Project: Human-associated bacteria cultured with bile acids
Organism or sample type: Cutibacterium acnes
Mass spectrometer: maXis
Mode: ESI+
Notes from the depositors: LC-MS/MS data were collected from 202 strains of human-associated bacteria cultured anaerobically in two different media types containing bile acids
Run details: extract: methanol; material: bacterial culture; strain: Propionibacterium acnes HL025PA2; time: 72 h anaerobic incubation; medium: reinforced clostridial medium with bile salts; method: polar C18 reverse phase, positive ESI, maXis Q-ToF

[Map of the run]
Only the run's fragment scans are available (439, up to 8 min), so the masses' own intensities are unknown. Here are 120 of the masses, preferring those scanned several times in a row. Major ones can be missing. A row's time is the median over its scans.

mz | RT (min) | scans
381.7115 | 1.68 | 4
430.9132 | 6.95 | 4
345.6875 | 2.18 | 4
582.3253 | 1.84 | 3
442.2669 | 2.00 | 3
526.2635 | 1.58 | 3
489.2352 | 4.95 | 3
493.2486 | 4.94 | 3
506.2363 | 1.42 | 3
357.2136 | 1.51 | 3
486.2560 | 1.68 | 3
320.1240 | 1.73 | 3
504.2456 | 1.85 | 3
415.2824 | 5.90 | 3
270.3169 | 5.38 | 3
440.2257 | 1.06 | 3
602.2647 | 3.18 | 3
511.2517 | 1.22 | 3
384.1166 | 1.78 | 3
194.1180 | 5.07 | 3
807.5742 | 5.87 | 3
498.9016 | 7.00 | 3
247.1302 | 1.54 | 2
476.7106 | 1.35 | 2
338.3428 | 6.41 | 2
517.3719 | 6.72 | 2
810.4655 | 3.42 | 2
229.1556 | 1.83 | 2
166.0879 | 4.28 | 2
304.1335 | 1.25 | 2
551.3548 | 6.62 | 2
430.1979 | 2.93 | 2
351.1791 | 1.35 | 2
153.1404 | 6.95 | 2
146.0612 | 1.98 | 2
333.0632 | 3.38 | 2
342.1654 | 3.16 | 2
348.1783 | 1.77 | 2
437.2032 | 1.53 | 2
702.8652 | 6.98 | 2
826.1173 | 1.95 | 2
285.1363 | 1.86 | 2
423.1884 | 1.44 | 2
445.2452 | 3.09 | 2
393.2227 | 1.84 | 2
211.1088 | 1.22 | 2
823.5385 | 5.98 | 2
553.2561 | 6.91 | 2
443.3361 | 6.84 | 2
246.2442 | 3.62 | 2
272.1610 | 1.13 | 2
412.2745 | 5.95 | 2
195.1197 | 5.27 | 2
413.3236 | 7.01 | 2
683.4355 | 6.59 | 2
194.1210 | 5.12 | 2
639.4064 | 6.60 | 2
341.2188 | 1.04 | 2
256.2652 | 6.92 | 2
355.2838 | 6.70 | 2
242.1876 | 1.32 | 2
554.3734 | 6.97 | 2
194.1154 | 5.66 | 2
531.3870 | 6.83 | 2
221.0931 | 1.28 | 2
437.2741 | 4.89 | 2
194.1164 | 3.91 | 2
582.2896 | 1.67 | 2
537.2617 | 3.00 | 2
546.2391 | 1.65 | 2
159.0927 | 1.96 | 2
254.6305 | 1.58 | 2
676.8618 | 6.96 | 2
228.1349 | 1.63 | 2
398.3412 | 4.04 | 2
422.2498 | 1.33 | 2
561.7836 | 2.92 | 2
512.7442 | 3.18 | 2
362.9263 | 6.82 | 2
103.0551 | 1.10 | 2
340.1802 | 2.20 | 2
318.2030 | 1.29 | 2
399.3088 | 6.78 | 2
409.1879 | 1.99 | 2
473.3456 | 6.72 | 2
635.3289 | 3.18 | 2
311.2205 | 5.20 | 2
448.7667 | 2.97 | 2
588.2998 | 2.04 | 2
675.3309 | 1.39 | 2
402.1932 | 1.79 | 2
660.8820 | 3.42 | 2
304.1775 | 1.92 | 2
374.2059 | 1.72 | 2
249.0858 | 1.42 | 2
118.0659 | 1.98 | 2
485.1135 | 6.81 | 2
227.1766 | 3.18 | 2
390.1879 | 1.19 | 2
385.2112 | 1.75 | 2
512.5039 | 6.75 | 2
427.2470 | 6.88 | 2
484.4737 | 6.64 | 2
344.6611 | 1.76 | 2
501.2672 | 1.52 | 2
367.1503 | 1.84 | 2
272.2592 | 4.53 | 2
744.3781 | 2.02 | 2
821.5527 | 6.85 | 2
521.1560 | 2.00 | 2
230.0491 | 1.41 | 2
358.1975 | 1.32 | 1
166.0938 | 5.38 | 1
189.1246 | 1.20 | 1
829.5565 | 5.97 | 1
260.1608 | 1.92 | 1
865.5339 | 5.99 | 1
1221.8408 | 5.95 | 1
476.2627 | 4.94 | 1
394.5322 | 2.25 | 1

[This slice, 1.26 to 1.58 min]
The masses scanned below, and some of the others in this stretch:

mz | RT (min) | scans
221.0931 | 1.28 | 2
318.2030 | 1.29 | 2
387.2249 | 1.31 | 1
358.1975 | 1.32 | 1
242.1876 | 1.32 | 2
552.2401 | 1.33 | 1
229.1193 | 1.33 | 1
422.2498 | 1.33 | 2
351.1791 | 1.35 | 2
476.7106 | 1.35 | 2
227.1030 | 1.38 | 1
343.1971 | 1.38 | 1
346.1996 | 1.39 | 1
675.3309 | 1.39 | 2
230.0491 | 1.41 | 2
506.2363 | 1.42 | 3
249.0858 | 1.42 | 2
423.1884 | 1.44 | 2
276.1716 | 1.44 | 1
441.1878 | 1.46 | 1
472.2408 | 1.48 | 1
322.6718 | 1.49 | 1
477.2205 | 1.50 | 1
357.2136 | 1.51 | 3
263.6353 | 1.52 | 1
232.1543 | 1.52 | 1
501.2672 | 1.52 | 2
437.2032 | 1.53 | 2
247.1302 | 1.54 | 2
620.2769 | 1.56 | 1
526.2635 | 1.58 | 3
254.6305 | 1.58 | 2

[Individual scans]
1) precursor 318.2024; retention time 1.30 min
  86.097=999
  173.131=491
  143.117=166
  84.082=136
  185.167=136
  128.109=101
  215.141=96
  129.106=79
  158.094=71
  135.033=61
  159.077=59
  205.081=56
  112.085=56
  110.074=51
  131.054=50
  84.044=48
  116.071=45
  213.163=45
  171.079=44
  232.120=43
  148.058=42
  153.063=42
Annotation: Ion formula probably C14H28N3O5+. A better scan would help confirm this.

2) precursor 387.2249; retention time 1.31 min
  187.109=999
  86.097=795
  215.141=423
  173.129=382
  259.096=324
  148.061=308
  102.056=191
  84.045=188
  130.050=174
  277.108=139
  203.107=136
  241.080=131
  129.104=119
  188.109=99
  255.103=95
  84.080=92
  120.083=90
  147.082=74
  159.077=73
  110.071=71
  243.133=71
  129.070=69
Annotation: Ion formula probably C17H31N4O6+. Estimated probability 0.67.

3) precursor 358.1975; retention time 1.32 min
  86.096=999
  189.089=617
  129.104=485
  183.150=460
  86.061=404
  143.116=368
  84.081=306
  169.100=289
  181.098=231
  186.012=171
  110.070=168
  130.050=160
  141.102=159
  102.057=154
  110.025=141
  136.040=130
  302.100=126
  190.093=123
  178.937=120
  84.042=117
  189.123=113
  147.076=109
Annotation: Ion formula probably C16H28N3O6+. Estimated probability 0.57.

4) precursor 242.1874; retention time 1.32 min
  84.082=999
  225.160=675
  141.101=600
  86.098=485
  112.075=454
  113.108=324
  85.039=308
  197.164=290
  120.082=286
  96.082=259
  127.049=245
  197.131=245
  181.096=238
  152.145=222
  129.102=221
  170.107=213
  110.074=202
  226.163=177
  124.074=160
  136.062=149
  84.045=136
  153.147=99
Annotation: Composition C12H24N3O2+; not identified further. A better scan would help confirm this.

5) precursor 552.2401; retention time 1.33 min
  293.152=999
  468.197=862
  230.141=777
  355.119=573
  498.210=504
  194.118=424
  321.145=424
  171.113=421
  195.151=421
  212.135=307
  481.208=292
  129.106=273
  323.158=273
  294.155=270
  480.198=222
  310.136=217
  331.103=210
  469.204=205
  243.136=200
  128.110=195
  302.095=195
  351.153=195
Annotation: C22H38N3O13+; most likely C22H37N3O13 as [M+H]+. No structure assigned. A better scan would help confirm this. Estimated probability 0.72.

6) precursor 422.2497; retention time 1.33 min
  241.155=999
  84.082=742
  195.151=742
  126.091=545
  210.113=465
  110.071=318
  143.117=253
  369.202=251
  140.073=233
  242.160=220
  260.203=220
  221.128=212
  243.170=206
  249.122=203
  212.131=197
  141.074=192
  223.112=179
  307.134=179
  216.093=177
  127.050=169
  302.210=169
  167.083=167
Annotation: C18H36N3O8+; most likely C18H35N3O8 as [M+H]+. No structure assigned. Estimated probability 0.75. Class: Carboxylic acids and derivatives. A better scan would help confirm this.

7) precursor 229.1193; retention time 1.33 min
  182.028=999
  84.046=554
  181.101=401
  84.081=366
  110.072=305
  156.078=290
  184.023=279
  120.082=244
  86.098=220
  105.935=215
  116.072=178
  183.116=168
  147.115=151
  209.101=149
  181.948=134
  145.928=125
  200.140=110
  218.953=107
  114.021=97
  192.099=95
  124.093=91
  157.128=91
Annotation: Ion formula probably C10H17N2O4+. A better scan would help confirm this. Some main peaks are unassigned, so the spectrum may be mixed.

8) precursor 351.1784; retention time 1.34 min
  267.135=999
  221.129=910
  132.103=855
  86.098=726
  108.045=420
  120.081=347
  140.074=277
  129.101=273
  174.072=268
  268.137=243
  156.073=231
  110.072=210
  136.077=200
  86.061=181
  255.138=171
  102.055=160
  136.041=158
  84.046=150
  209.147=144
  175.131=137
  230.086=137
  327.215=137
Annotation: Ion formula probably C14H27N2O8+. A better scan would help confirm this.

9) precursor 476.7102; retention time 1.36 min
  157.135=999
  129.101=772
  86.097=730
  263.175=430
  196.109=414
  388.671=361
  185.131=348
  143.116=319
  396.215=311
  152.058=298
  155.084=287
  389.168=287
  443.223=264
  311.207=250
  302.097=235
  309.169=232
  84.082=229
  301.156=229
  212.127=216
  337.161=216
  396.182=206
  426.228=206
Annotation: By mass alone: 86.097 C5H12N+, 84.082 C5H10N+. Often a marker: 86.097 (leucine or isoleucine immonium), 84.082 (lysine or pipecolate immonium); isomers are possible.

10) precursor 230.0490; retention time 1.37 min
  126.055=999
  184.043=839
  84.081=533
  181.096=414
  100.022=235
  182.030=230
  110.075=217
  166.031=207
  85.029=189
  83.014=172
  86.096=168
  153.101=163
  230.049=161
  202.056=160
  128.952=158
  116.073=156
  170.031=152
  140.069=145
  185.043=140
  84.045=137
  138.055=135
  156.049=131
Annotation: Ion formula probably C9H12NO4S+. Estimated probability 0.57.

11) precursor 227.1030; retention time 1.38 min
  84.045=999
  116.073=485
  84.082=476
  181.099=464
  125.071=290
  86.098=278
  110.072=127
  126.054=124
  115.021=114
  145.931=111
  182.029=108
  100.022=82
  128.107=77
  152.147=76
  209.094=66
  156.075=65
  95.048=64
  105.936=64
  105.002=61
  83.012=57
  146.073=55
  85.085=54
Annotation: C10H15N2O4+; most likely C10H14N2O4 as [M+H]+. No structure assigned.

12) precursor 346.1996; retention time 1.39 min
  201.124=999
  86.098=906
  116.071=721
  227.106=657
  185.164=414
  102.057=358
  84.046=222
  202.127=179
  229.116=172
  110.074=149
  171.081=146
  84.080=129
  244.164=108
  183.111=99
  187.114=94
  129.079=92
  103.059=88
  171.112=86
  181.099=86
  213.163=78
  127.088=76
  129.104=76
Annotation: C15H28N3O6+; most likely C15H27N3O6 as [M+H]+. No structure assigned. Estimated probability 0.89.

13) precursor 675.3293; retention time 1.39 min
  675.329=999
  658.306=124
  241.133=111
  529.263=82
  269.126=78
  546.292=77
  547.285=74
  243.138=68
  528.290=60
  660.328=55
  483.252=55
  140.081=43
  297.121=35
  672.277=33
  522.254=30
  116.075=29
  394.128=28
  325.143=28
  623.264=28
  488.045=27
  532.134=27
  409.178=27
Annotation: C27H47N8O12+; most likely C27H46N8O12 as [M+H]+. No structure assigned. A better scan would help confirm this. Estimated probability 0.74.
Structure candidates for C27H46N8O12 [M+H]+, most likely first:
- CC(C)CC(NC(=O)C(CCC(=O)O)NC(=O)C(N)CCCN=C(N)N)C(=O)NC(CCC(=O)O)C(=O)NC(CCC(=O)O)C(=O)O: 12%
- CCC(C)C(NC(=O)C(CCC(=O)O)NC(=O)C(N)CCCNC(=N)N)C(=O)NC(CCC(=O)O)C(=O)NC(CCC(=O)O)C(=O)O (in silico): 3%
- none of these: 85%

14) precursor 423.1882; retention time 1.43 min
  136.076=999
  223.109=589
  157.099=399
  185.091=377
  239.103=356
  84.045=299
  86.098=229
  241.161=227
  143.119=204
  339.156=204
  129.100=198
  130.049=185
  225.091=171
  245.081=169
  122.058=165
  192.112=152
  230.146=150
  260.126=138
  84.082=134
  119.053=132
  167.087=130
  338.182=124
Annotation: By mass alone: 136.076 C8H10NO+, 130.049 C5H8NO3+, 84.082 C5H10N+, 84.045 C4H6NO+. Often a marker: 136.076 (tyrosine immonium), 84.045 (glutamate or glutamine fragment); isomers are possible.

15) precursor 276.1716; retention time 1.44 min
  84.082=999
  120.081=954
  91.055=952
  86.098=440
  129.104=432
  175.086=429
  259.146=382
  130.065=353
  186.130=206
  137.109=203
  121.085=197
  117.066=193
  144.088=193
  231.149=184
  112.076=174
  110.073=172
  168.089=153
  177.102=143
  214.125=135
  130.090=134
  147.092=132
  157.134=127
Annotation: Ion formula probably C15H22N3O2+. Estimated probability 0.58.

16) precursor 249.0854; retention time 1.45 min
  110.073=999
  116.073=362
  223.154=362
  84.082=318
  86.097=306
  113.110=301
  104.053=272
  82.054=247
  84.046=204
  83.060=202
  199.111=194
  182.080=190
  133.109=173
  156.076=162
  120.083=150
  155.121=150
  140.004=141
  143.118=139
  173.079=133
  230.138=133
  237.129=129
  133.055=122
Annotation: Appears at about the same time as scan 11, and together they fit one molecule, C10H14N2O4, as [M+H]+ there and [M+Na]+ here. The ion is then C10H14N2NaO4+.

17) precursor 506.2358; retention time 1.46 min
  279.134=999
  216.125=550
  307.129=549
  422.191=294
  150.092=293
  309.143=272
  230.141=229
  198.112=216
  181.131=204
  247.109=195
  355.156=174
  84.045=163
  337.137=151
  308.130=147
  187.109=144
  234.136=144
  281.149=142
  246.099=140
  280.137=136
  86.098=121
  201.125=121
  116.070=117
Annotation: C21H36N3O11+; most likely C21H35N3O11 as [M+H]+. No structure assigned. Estimated probability 0.73.
Structure candidates for C21H35N3O11 [M+H]+, most likely first:
- CC(C)C(NCC(=O)C(O)C(O)C(O)CO)C(=O)NC(CCC(=O)O)C(=O)N1CCCC1C(=O)O (in silico): 13%
- none of these: 87%

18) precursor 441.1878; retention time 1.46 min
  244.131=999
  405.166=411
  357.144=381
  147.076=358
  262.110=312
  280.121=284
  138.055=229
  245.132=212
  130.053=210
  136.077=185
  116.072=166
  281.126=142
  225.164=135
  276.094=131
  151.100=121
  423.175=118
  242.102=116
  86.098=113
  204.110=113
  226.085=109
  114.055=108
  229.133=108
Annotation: C20H29N2O9+; most likely C20H28N2O9 as [M+H]+. No structure assigned. Estimated probability 0.86. Class: Carboxylic acids and derivatives. A better scan would help confirm this.
Structure candidates for C20H28N2O9 [M+H]+, most likely first:
- O=C(CNC(Cc1ccc(O)cc1)C(=O)N1CCCC1C(=O)O)C(O)C(O)C(O)CO (in silico): 6%
- O=C(O)C1CCCN1C(=O)C(Cc1ccc(O)cc1)NCC1(O)OC(CO)C(O)C1O (in silico): 5%
- none of these: 89%

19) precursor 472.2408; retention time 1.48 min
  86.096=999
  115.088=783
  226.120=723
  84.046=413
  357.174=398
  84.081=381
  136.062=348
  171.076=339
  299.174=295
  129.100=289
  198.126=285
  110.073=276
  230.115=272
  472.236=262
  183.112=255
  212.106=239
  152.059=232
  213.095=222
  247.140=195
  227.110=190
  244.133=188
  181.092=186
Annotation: By mass alone: 171.076 C7H11N2O3+, 86.096 C5H12N+, 84.081 C5H10N+. Often a marker: 86.096 (leucine or isoleucine immonium), 84.081 (lysine or pipecolate immonium); isomers are possible.

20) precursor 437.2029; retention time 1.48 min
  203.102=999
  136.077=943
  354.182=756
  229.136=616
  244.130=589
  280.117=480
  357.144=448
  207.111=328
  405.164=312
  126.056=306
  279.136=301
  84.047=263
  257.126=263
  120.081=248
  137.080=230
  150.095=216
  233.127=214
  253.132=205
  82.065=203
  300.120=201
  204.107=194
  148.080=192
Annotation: Ion formula probably C20H29N4O7+. A better scan would help confirm this.

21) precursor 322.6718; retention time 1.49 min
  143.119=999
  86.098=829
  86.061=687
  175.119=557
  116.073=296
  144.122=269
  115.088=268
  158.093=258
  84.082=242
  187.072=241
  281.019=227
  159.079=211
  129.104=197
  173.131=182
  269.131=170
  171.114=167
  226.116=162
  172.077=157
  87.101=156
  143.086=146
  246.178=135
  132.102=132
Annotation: By mass alone: 86.061 C4H8NO+, 84.082 C5H10N+. Often a marker: 84.082 (lysine or pipecolate immonium); isomers are possible.

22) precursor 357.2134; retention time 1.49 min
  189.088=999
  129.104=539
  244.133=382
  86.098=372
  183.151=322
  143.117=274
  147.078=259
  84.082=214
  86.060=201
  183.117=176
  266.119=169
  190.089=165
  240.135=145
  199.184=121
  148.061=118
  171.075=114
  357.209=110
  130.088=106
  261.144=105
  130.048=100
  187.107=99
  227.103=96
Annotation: [M+H]+ of C16H28N4O5; a weak lead is Ile-Pro-Gln, CCC(C)C(N)C(=O)N1CCCC1C(=O)NC(CCC(N)=O)C(=O)O or something close to it. A better scan would help confirm this. Estimated probability 0.52.
Structure candidates for C16H28N4O5 [M+H]+, most likely first:
- Ile-Pro-Gln, CCC(C)C(N)C(=O)N1CCCC1C(=O)NC(CCC(N)=O)C(=O)O: 35%
- Leu-Pro-Gln, CC(C)CC(N)C(=O)N1CCCC1C(=O)NC(CCC(N)=O)C(=O)O: 18%
- none of these: 47%

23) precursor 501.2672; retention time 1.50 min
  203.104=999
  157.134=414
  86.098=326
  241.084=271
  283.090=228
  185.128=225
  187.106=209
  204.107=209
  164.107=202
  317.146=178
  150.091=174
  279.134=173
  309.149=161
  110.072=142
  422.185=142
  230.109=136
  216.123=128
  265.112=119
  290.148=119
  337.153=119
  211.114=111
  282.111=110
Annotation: Ion formula probably C21H37N6O8+. A better scan would help confirm this. Estimated probability 0.77.
Structure candidates for C21H36N6O8 [M+H]+, most likely first:
- CC(C)CC(NC(=O)C(C)N)C(=O)NC(CC(N)=O)C(=O)NC(CO)C(=O)N1CCCC1C(=O)O: 11%
- CCC(C)C(N)C(=O)NC(C)C(=O)NCC(=O)NCC(=O)N1CCCC1C(=O)NC(CO)C(=O)O: 6%
- none of these: 83%

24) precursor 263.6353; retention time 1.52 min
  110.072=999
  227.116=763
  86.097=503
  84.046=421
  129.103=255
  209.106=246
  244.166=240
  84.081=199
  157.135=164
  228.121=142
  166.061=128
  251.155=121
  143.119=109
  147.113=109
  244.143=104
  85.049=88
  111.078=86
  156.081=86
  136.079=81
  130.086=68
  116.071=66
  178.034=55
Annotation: Unknown.

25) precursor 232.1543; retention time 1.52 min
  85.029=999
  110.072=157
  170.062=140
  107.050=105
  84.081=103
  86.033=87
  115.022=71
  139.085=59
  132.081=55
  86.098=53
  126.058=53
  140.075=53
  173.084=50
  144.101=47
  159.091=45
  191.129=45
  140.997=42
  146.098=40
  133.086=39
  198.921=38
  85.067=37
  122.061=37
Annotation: Composition C11H22NO4+; not identified further. Estimated probability 1.00.

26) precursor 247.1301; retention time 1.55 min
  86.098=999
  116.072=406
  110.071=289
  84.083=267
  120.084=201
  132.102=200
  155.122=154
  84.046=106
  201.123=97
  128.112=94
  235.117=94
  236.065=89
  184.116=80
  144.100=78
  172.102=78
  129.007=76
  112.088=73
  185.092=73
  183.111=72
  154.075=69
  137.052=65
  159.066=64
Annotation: Composition C10H19N2O5+; not identified further. A better scan would help confirm this.

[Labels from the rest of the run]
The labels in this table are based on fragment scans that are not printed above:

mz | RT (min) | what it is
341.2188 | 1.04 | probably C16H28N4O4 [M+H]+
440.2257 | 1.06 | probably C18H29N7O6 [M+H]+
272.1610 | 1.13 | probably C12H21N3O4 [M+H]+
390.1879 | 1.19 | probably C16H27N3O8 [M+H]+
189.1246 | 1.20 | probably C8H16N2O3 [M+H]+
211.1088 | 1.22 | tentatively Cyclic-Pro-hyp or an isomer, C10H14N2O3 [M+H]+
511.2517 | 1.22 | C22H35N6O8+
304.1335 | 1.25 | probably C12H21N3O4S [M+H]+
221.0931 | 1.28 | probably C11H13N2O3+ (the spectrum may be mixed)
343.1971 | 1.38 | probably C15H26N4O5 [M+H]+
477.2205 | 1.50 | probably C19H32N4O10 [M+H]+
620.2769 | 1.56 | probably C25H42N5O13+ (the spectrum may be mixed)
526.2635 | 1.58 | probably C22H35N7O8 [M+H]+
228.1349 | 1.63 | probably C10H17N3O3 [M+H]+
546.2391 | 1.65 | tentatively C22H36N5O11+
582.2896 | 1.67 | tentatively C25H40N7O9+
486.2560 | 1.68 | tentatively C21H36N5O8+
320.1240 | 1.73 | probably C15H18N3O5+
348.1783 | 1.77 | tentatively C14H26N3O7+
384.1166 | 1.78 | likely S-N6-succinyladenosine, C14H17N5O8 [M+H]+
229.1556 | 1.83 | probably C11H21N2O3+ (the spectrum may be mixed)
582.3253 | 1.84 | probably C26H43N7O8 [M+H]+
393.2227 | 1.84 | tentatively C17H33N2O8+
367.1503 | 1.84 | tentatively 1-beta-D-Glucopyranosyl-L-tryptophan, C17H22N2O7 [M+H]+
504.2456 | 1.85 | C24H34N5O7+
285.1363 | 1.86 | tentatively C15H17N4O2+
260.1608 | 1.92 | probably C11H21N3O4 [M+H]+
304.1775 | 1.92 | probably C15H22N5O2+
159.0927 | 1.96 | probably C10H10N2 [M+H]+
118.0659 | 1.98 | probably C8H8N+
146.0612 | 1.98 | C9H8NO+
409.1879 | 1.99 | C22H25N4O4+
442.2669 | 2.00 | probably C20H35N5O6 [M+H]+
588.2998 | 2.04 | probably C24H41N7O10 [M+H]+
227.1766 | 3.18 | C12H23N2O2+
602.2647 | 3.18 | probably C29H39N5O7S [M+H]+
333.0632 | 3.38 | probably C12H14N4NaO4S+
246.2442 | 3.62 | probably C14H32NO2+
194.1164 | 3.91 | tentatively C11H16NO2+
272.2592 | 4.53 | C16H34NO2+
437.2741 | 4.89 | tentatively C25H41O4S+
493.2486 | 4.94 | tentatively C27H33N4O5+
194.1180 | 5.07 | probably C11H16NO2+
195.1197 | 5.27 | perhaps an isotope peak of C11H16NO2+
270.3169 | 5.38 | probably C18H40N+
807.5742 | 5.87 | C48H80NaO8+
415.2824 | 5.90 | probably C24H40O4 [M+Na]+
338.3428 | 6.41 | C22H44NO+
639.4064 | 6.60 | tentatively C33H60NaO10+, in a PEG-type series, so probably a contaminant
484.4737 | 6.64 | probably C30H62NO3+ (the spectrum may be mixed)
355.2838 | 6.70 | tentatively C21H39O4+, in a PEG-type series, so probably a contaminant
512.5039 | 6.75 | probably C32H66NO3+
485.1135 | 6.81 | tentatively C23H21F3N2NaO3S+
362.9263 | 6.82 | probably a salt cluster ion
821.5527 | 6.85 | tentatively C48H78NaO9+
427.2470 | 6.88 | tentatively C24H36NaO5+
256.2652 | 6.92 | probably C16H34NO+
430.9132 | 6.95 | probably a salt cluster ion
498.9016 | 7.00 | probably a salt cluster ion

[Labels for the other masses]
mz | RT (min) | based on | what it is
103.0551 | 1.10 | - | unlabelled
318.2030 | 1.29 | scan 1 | tentatively C14H28N3O5+
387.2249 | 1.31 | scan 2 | tentatively C17H31N4O6+
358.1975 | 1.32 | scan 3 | tentatively C16H28N3O6+
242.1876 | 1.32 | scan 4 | probably C12H24N3O2+
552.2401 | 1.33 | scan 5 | probably C22H37N3O13 [M+H]+
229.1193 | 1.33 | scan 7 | tentatively C10H17N2O4+ (the spectrum may be mixed)
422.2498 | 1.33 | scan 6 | probably C18H35N3O8 [M+H]+
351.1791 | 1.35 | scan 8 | tentatively C14H27N2O8+
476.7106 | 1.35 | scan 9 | unlabelled
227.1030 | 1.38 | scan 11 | probably C10H14N2O4 [M+H]+
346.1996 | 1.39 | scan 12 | probably C15H27N3O6 [M+H]+
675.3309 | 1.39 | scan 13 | probably C27H46N8O12 [M+H]+
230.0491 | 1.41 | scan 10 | tentatively C9H12NO4S+
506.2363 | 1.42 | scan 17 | probably C21H35N3O11 [M+H]+
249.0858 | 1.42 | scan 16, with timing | probably [M+Na]+ of the molecule that gives 227.1030 (C10H14N2O4)
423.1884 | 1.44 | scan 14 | unlabelled
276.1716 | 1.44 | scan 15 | tentatively C15H22N3O2+
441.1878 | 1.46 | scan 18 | probably C20H28N2O9 [M+H]+
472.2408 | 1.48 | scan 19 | unlabelled
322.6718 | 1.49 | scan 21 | unlabelled
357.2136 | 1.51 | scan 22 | tentatively Ile-Pro-Gln or an isomer, C16H28N4O5 [M+H]+
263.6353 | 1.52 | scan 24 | unlabelled
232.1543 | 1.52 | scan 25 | C11H22NO4+
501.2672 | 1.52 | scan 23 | tentatively C21H37N6O8+
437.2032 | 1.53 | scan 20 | tentatively C20H29N4O7+
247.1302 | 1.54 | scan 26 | probably C10H19N2O5+
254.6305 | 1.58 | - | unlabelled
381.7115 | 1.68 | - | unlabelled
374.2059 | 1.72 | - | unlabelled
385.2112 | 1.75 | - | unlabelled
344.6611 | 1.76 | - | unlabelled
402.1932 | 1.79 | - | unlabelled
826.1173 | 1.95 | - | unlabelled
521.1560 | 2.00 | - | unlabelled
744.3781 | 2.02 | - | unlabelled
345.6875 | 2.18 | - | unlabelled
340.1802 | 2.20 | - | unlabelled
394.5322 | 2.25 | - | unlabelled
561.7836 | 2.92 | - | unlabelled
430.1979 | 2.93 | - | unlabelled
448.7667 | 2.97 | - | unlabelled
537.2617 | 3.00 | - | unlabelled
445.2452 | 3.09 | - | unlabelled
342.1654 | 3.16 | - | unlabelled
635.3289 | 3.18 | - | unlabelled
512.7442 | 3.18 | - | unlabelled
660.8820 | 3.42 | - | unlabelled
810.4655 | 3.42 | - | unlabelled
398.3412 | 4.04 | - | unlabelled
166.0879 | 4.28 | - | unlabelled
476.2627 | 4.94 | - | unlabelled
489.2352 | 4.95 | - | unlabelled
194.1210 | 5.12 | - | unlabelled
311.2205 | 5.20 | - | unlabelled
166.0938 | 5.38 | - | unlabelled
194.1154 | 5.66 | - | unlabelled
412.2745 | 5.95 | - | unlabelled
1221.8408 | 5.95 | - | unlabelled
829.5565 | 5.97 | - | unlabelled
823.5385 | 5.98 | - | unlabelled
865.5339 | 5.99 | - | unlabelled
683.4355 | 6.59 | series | likely an ethoxylated polymer, in a series with steps of C2H4O
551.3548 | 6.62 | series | likely an ethoxylated polymer, in a series with steps of C2H4O
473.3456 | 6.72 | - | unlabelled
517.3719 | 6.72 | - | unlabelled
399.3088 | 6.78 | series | likely an ethoxylated polymer, in a series with steps of C2H4O
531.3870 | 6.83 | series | likely an ethoxylated polymer, in a series with steps of C2H4O
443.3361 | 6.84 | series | likely an ethoxylated polymer, in a series with steps of C2H4O
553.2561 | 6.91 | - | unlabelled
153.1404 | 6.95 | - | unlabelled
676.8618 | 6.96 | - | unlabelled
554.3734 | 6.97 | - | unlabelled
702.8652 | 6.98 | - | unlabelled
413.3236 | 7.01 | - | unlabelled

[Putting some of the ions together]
- At 1.38 min, 2 masses probably come from one molecule, C10H14N2O4: 227.1030 [M+H]+ and 249.0858 [M+Na]+.